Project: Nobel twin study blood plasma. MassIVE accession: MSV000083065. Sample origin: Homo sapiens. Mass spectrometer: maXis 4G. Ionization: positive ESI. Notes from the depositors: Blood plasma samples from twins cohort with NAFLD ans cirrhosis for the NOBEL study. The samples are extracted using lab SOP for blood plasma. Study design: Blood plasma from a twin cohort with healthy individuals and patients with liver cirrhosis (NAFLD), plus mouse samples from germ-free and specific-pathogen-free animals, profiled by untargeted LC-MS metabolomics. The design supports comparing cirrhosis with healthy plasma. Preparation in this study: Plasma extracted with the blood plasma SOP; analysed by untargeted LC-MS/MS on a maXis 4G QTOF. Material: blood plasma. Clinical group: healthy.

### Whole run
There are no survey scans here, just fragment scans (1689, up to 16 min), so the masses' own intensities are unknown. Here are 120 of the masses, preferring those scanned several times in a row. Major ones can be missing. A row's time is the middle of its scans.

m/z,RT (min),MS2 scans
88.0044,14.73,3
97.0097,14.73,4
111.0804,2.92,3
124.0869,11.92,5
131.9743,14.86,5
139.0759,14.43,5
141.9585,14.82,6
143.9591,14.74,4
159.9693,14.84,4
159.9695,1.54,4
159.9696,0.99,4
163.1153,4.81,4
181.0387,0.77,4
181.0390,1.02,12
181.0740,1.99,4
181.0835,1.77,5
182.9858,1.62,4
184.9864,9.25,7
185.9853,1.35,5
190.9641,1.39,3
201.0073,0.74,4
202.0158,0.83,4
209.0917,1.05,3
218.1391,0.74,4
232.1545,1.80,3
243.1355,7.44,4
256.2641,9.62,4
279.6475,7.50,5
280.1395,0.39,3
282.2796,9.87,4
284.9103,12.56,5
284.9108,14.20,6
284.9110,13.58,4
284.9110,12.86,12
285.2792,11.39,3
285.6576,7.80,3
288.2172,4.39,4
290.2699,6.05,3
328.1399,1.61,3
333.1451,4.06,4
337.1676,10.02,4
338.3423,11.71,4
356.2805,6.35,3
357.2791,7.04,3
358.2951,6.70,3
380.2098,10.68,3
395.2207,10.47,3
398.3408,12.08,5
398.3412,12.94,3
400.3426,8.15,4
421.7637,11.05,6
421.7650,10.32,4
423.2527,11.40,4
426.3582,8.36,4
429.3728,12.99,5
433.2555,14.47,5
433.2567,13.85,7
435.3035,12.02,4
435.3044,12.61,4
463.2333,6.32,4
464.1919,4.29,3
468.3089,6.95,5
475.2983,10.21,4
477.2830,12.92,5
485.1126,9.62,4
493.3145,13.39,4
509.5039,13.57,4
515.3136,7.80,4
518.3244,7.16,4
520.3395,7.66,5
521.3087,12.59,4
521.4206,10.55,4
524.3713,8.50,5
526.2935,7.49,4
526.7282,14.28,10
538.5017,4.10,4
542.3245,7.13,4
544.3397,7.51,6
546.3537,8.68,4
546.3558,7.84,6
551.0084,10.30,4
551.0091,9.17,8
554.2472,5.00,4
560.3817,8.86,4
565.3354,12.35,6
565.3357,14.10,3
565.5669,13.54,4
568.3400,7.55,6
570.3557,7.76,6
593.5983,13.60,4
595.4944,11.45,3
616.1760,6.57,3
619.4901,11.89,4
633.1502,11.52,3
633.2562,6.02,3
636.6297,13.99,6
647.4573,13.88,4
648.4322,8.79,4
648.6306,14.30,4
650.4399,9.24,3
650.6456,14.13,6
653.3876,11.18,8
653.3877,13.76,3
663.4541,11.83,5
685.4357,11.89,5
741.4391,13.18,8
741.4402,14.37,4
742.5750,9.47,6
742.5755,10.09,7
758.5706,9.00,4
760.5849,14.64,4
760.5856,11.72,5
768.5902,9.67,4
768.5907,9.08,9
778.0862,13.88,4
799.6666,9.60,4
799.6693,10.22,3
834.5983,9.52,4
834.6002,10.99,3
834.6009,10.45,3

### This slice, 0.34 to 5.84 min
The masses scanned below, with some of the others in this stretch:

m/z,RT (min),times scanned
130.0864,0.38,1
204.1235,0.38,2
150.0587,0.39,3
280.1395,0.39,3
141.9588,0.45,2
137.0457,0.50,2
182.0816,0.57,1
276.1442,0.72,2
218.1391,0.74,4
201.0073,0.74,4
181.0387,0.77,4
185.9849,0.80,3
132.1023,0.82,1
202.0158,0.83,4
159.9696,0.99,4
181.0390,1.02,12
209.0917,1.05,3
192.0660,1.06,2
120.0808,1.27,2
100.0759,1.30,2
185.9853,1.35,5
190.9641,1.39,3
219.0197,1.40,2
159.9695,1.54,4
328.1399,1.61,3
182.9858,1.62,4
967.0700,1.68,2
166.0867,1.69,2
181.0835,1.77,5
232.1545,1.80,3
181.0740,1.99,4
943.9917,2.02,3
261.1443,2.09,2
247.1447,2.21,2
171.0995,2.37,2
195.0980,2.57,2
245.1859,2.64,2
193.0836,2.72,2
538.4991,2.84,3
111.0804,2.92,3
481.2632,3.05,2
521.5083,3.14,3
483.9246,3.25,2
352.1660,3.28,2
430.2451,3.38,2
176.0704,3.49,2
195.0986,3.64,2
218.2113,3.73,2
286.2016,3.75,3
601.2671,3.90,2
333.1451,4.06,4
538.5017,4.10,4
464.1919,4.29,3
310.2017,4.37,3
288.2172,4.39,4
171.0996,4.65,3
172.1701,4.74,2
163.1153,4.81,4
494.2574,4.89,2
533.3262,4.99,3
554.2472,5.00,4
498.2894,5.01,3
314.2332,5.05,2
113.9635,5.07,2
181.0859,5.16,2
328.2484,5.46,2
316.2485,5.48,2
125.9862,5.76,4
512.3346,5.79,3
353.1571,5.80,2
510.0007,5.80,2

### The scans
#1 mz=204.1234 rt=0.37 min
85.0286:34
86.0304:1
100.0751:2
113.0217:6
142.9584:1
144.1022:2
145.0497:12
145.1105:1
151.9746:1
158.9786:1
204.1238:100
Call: Composition C9H18NO4+; not identified further. (p = 1.00).
Assigned peaks: 204.1238 = precursor; 145.0497 = C6H9O4+ (C3H9N lost); 144.1022 = C7H14NO2+ (C2H4O2 lost); 100.0751 = C5H10NO+ (C4H8O3 lost); 85.0286 = C4H5O2+ (C5H13NO2 lost)

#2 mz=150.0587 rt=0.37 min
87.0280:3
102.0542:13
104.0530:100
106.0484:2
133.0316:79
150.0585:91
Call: C5H11NO2S, seen as [M+H]+; assigned to Methionine, CSCCC(N)C(=O)O. (p = 0.91). Class: Carboxylic acids and derivatives.
Assigned peaks: 150.0585 = precursor; 133.0316 = C5H9O2S+ (NH3 lost); 104.0530 = C4H10NS+ (CH2O2 lost); 102.0542 = C4H8NO2+ (CH4S lost)
Possible structures for C5H11NO2S [M+H]+ (probability): Methionine, CSCCC(N)C(=O)O, p=91%; something else, p=9%

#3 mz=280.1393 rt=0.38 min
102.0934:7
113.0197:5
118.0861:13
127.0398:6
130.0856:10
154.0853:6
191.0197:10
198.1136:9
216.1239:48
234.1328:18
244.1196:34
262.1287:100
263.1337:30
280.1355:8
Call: C11H22NO7+; most likely C11H21NO7 as [M+H]+. No structure assigned. (p = 0.96).
Assigned peaks: 262.1287 = C11H20NO6+ (H2O lost); 234.1328 = C10H20NO5+ (CH2O2 lost); 216.1239 = C10H18NO4+ (CH2O2 + H2O lost); 198.1136 = C10H16NO3+; 154.0853 = C8H12NO2+; 130.0856 = C6H12NO2+ (C5H10O5 lost); 127.0398 = C6H7O3+; 118.0861 = C5H12NO2+ (C6H10O5 lost)
Possible structures for C11H21NO7 [M+H]+ (probability): N-(1-Deoxy-1-fructosyl)valine, CC(C)C(NCC1(O)OC(CO)C(O)C1O)C(=O)O, p=15%; CC(C)C(NCC(=O)C(O)C(O)C(O)CO)C(=O)O, p=8%; N-(1-deoxy-fructopyranos-1-yl)-valine betaine, CC(C)C(NCC1(O)OCC(O)C(O)C1O)C(=O)O, p=7%; something else, p=70%

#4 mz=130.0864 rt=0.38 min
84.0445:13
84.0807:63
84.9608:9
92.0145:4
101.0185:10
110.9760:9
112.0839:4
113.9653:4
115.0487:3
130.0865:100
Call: C6H12NO2+; most likely C6H11NO2 as [M+H]+. No structure assigned. (p = 0.96). Class: Carboxylic acids and derivatives.
Assigned peaks: 130.0865 = precursor; 84.0807 = C5H10N+ (CH2O2 lost); 84.0445 = C4H6NO+ (C2H6O lost)
Possible structures for C6H11NO2 [M+H]+ (probability): cycloleucine, NC1(C(=O)O)CCCC1, p=34%; something else, p=66%

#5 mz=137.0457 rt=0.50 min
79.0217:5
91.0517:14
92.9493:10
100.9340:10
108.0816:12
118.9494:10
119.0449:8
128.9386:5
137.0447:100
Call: Best ion formula, uncertain: C5H5N4O+.

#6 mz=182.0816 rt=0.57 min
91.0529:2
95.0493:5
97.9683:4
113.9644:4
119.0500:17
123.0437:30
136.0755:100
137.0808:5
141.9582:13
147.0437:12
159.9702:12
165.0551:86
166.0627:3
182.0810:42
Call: [M+H]+ of Tyrosine (C9H11NO3); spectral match. NC(Cc1ccc(O)cc1)C(=O)O.
Assigned peaks: 182.0810 = precursor; 165.0551 = C9H9O3+ (NH3 lost); 147.0437 = C9H7O2+ (H2O + NH3 lost); 136.0755 = C8H10NO+ (CH2O2 lost); 123.0437 = C7H7O2+ (C2H5NO lost); 119.0500 = C8H7O+ (CH5NO2 lost); 95.0493 = C6H7O+ (C3H5NO2 lost)

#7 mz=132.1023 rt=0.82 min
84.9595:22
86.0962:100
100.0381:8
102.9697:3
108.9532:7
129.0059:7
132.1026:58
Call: C6H14NO2+; most likely C6H13NO2 as [M+H]+. No structure assigned. (p = 0.97).
Assigned peaks: 132.1026 = precursor; 86.0962 = C5H12N+ (CH2O2 lost)
Possible structures for C6H13NO2 [M+H]+ (probability): Leucine, CC(C)CC(N)C(=O)O, p=48%; Isoleucine, CCC(C)C(N)C(=O)O, p=7%; something else, p=45%

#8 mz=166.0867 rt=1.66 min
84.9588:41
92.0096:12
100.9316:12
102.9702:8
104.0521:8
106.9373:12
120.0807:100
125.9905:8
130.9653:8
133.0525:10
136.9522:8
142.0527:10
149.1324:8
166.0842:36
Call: C9H12NO2+; most likely C9H11NO2 as [M+H]+. No structure assigned. (p = 0.98).
Assigned peaks: 166.0842 = precursor; 120.0807 = C8H10N+ (CH2O2 lost)
Possible structures for C9H11NO2 [M+H]+ (probability): Phenylalanine, NC(Cc1ccccc1)C(=O)O, p=7%; CC1Cc2c[nH]cc2C1C(=O)O, p=3%; 4-ethenyl-5-methyl-3,4-dihydropyridine-6-carboxylic acid, C=CC1CC=NC(C(=O)O)=C1C, p=3%; something else, p=87%

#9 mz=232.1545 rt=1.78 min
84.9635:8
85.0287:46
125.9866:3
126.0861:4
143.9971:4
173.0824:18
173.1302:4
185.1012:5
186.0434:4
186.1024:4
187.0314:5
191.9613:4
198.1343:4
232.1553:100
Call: Composition C11H22NO4+; not identified further. (p = 0.99).
Assigned peaks: 232.1553 = precursor; 85.0287 = C4H5O2+ (C7H17NO2 lost)

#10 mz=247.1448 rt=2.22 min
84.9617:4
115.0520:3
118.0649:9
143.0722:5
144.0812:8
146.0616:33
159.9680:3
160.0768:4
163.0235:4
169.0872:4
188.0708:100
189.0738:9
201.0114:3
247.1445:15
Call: Composition C14H19N2O2+; not identified further. (p = 0.99).
Assigned peaks: 247.1445 = precursor; 188.0708 = C11H10NO2+ (C3H9N lost); 144.0812 = C10H10N+ (C4H9NO2 lost); 118.0649 = C8H8N+ (C6H11NO2 lost)

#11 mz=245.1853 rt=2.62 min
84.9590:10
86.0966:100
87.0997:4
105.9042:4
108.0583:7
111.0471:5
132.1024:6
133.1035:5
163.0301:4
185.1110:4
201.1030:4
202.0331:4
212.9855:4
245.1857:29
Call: C12H25N2O3+; most likely C12H24N2O3 as [M+H]+. No structure assigned. (p = 0.94). Class: Carboxylic acids and derivatives.
Assigned peaks: 245.1857 = precursor; 132.1024 = C6H14NO2+ (C6H11NO lost); 86.0966 = C5H12N+ (C7H13NO3 lost)
Possible structures for C12H24N2O3 [M+H]+ (probability): Leucylleucine, CC(C)CC(N)C(=O)NC(CC(C)C)C(=O)O, p=25%; H-Leu-Ile-OH, CCC(C)C(NC(=O)C(N)CC(C)C)C(=O)O, p=11%; H-Ile-Leu-OH, CCC(C)C(N)C(=O)NC(CC(C)C)C(=O)O, p=7%; Isoleucylisoleucine, CCC(C)C(N)C(=O)NC(C(=O)O)C(C)CC, p=4%; something else, p=53%

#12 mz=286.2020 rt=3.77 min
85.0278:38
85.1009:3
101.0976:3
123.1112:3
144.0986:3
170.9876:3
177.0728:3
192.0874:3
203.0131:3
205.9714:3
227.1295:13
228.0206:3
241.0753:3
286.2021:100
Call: Composition C15H28NO4+; not identified further. (p = 0.97).
Assigned peaks: 286.2021 = precursor; 85.1009 = C6H13+; 85.0278 = C4H5O2+

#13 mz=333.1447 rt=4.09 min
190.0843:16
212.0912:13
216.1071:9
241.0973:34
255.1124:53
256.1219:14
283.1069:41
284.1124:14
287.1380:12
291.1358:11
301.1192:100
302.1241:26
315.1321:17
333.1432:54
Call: C17H21N2O5+; most likely C17H20N2O5 as [M+H]+. No structure assigned. (p = 0.92).
Assigned peaks: 333.1432 = precursor; 315.1321 = C17H19N2O4+ (H2O lost); 301.1192 = C16H17N2O4+ (CH4O lost); 287.1380 = C16H19N2O3+ (CH2O2 lost); 283.1069 = C16H15N2O3+; 256.1219 = C15H16N2O2+•; 255.1124 = C15H15N2O2+ (C2H6O3 lost); 241.0973 = C14H13N2O2+ (C3H8O3 lost); 212.0912 = C10H14NO4+ (C7H7NO lost)

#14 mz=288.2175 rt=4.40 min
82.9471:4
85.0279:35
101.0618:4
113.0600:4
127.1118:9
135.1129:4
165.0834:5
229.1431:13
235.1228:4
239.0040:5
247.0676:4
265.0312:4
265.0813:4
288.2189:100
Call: Composition C15H30NO4+; not identified further. (p = 0.99). Class: Fatty Acyls.
Assigned peaks: 288.2189 = precursor; 229.1431 = C12H21O4+ (C3H9N lost); 127.1118 = C8H15O+ (C7H15NO3 lost); 113.0600 = C6H9O2+ (C9H21NO2 lost); 85.0279 = C4H5O2+

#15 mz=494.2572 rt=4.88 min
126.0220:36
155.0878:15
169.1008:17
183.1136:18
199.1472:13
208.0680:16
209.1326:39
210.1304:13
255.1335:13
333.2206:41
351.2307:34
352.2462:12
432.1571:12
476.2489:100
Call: Composition C26H40NO6S+; not identified further. (p = 0.98). Class: Steroids and steroid derivatives.
Assigned peaks: 476.2489 = C26H38NO5S+ (H2O lost); 352.2462 = C20H34NO4+ (C6H6O2S lost); 351.2307 = C24H31O2+; 333.2206 = C24H29O+; 210.1304 = C12H20NS+; 209.1326 = C16H17+; 199.1472 = C15H19+; 169.1008 = C13H13+; 155.0878 = C9H15S+; 126.0220 = C2H8NO3S+

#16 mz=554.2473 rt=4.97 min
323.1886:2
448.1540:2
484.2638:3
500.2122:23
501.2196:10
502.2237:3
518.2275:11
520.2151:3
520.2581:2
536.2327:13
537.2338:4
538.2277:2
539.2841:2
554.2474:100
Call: Losses from the precursor: H2S to 520.2581, 2 H2O to 518.2275. Formula: undetermined. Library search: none.

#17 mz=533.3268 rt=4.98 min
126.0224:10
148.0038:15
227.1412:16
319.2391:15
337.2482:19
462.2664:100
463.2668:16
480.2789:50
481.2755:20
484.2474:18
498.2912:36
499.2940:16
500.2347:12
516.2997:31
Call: [M+NH4]+ of C26H45NO7S; probably Taurocholic acid, CC(CCC(=O)NCCS(=O)(=O)O)C1CCC2C3C(O)CC4CC(O)CCC4(C)C3CC(O)C12C or a near isomer. (p = 0.77).
Assigned peaks: 516.2997 = C26H46NO7S+ (NH3 lost); 498.2912 = C26H44NO6S+ (H2O + NH3 lost); 481.2755 = C25H41N2O5S+; 480.2789 = C26H42NO5S+ (2 H2O + NH3 lost); 462.2664 = C26H40NO4S+; 337.2482 = C19H33N2O3+ (C7H16O4S lost); 126.0224 = C2H8NO3S+
Possible structures for C26H45NO7S [M+NH4]+ (probability): Taurocholic acid, CC(CCC(=O)NCCS(=O)(=O)O)C1CCC2C3C(O)CC4CC(O)CCC4(C)C3CC(O)C12C, p=40%; CC(CCC(=O)NCCS(=O)(=O)O)C1CCC2C3(O)CCC4CC(O)CCC4(C)C3CC(O)C12C, p=9%; CC(CCC(=O)NCCS(=O)(=O)O)C1CCC2C3C(O)CC4CC(O)CCC4(C)C3(O)CCC12C, p=5%; CC1CC(O)CC2CC(O)C3C(CC(O)C4(C)C(C(C)CCC(=O)NCCS(=O)(=O)O)CCC34)C12, p=5%; CC(CCC(=O)NCCS(=O)(=O)O)C1C(O)CC2C3C(O)CC4CC(O)CCC4(C)C3CCC21C, p=4%; something else, p=37%

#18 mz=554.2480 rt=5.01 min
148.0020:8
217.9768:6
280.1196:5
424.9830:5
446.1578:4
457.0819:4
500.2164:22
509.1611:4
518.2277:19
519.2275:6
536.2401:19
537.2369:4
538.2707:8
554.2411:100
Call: Losses from the precursor: 2 H2O to 518.2277, 3 H2O to 500.2164. Formula candidates: C27H41NO9P+ 0.10. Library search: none.

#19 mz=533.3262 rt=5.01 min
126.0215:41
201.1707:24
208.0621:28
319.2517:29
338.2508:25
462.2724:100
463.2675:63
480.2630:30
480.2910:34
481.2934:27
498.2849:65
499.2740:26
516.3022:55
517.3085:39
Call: Best ion formula, uncertain: C26H49N2O7S+. (p = 0.60).
Assigned peaks: 517.3085 = C26H47NO7S+•; 516.3022 = C26H46NO7S+ (NH3 lost); 498.2849 = C26H44NO6S+ (H2O + NH3 lost); 481.2934 = C22H45N2O7S+ (C4H4 lost); 338.2508 = C20H36NOS+ (C6H13NO6 lost); 208.0621 = C13H8N2O+•; 126.0215 = C2H8NO3S+
Possible structures for C26H45NO7S [M+NH4]+ (probability): CC(CCC(=O)NCCS(=O)(=O)O)C1CCC2C3CC(O)C4CC(O)CCC4(C)C3CC(O)C12C, p=14%; CC(CCC(=O)NCCS(=O)(=O)O)C1CCC2C3(O)CCC4CC(O)CCC4(C)C3CC(O)C12C, p=7%; Taurocholic acid, CC(CCC(=O)NCCS(=O)(=O)O)C1CCC2C3C(O)CC4CC(O)CCC4(C)C3CC(O)C12C, p=3%; something else, p=76%

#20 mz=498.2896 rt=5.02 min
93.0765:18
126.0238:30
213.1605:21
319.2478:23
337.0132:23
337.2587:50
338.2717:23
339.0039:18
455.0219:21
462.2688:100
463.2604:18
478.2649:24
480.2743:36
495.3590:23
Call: Elutes with scan 17, and together they fit one molecule, C26H45NO7S, as [M+NH4]+ there and [M+H-H2O]+ here. So this ion is probably C26H44NO6S+.

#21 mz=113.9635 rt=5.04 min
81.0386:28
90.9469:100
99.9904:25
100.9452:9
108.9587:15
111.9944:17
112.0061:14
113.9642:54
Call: Probably not a sample metabolite as such: iron adduct ion, FeC2H4NO+. This scan alone may not settle the call. (p = 0.94)

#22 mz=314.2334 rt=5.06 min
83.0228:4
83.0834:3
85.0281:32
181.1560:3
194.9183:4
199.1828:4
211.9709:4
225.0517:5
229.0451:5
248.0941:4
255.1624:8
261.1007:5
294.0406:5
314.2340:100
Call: Best ion formula, uncertain: C17H32NO4+.

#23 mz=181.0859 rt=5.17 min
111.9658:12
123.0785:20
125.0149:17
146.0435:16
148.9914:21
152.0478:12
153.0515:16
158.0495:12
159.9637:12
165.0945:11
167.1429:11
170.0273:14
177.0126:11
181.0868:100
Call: C10H13O3+; most likely C10H12O3 as [M+H]+. No structure assigned. Much of the strong signal is not assigned to this ion.

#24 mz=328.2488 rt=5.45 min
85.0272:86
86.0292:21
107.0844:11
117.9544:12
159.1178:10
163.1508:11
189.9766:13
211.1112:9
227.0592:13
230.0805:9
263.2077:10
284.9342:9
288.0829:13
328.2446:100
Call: Formula candidates: C18H34NO4+ 0.25. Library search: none.

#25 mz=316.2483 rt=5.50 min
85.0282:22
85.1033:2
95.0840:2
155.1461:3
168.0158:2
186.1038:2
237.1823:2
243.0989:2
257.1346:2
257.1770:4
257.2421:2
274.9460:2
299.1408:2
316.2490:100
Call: Composition C17H34NO4+; not identified further. (p = 1.00). Class: Fatty Acyls.
Assigned peaks: 316.2490 = precursor; 85.0282 = C4H5O2+

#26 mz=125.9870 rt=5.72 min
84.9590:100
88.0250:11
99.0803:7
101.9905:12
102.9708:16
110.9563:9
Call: Reads as inorganic or metal-containing ion. (p = 0.80)

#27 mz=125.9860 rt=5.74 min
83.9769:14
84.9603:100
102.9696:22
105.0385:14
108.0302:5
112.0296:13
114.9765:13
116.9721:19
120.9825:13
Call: Reads as inorganic or metal-containing ion. (p = 0.80)

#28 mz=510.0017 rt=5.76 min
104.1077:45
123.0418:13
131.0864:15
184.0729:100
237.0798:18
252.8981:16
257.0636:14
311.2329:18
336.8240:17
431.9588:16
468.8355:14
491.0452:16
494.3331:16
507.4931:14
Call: Formula: undetermined. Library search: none.

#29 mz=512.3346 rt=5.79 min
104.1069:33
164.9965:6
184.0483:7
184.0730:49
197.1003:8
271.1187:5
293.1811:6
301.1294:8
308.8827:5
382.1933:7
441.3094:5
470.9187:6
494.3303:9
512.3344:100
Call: Best ion formula, uncertain: C24H51NO8P+. (p = 0.82).
Assigned peaks: 512.3344 = precursor; 184.0730 = C5H15NO4P+; 104.1069 = C5H14NO+

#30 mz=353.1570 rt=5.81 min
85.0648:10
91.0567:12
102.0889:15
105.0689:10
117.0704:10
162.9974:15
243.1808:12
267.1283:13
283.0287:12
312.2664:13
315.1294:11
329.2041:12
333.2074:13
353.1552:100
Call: Best ion formula, uncertain: C16H26NaO7+. This ion alone may not settle the call.

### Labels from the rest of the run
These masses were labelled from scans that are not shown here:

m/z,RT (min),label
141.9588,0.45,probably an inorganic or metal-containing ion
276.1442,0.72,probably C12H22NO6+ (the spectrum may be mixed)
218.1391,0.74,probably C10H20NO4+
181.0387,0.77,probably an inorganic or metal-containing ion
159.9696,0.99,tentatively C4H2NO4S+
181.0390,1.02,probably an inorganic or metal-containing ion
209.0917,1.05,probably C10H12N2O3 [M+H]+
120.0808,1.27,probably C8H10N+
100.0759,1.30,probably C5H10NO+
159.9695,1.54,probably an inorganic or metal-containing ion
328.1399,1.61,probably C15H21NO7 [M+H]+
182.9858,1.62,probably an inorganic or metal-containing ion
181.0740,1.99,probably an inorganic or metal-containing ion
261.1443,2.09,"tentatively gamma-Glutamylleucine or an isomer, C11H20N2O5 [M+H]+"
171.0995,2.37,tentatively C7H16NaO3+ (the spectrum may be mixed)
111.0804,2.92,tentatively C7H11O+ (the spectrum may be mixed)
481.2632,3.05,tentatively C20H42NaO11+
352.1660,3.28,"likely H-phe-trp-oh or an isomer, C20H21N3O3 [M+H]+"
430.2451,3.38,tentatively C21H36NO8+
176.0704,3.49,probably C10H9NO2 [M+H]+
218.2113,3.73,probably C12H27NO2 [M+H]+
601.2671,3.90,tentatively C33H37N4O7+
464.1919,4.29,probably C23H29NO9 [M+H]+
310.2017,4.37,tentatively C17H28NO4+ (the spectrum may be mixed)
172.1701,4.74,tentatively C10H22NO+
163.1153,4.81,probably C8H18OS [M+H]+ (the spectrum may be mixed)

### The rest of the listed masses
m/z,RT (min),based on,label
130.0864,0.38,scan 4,probably C6H11NO2 [M+H]+
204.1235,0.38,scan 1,C9H18NO4+
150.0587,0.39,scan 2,"Methionine, C5H11NO2S [M+H]+"
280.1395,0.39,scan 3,probably C11H21NO7 [M+H]+
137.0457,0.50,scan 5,tentatively C5H5N4O+
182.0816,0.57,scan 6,"putatively Tyrosine, C9H11NO3 [M+H]+"
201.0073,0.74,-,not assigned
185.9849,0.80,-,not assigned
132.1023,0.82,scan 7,probably C6H13NO2 [M+H]+
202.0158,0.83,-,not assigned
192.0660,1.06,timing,probably [M+H-NH3]+ of the molecule that gives 209.0917 (C10H12N2O3)
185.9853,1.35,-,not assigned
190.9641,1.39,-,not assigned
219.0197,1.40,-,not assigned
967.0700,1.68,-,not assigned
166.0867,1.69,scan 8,probably C9H11NO2 [M+H]+
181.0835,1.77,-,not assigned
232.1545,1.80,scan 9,C11H22NO4+
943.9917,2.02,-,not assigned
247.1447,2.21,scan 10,C14H19N2O2+
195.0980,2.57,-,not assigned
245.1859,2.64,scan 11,probably C12H24N2O3 [M+H]+
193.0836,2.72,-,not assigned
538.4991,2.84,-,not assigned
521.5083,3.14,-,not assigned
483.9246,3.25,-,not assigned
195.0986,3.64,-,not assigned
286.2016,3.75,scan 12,C15H28NO4+
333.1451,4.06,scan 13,probably C17H20N2O5 [M+H]+
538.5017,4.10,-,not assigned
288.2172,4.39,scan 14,C15H30NO4+
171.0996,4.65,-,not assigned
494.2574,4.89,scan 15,C26H40NO6S+
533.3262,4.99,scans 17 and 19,"likely Taurocholic acid or an isomer, C26H45NO7S [M+NH4]+"
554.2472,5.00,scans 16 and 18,not assigned
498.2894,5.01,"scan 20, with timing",probably [M+H-H2O]+ of the molecule that gives 533.3262 (likely Taurocholic acid or an isomer)
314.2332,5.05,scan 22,tentatively C17H32NO4+
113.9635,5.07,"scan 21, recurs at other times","probably an iron adduct ion (perhaps background, or a peak's tail)"
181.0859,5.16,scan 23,probably C10H12O3 [M+H]+ (the spectrum may be mixed)
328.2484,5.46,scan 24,not assigned
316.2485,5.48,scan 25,C17H34NO4+
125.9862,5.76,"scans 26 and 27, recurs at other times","probably an inorganic or metal-containing ion (perhaps background, or a peak's tail)"
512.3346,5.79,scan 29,tentatively C24H51NO8P+
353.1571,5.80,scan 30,tentatively C16H26NaO7+
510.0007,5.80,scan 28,not assigned

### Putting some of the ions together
- At 1.05 min, 2 masses probably come from one molecule, C10H12N2O3: 209.0917 [M+H]+ and 192.0660 [M+H-NH3]+.
- At 4.99 min, 2 masses probably come from one molecule, likely Taurocholic acid or an isomer (C26H45NO7S): 533.3262 [M+NH4]+ and 498.2894 [M+H-H2O]+.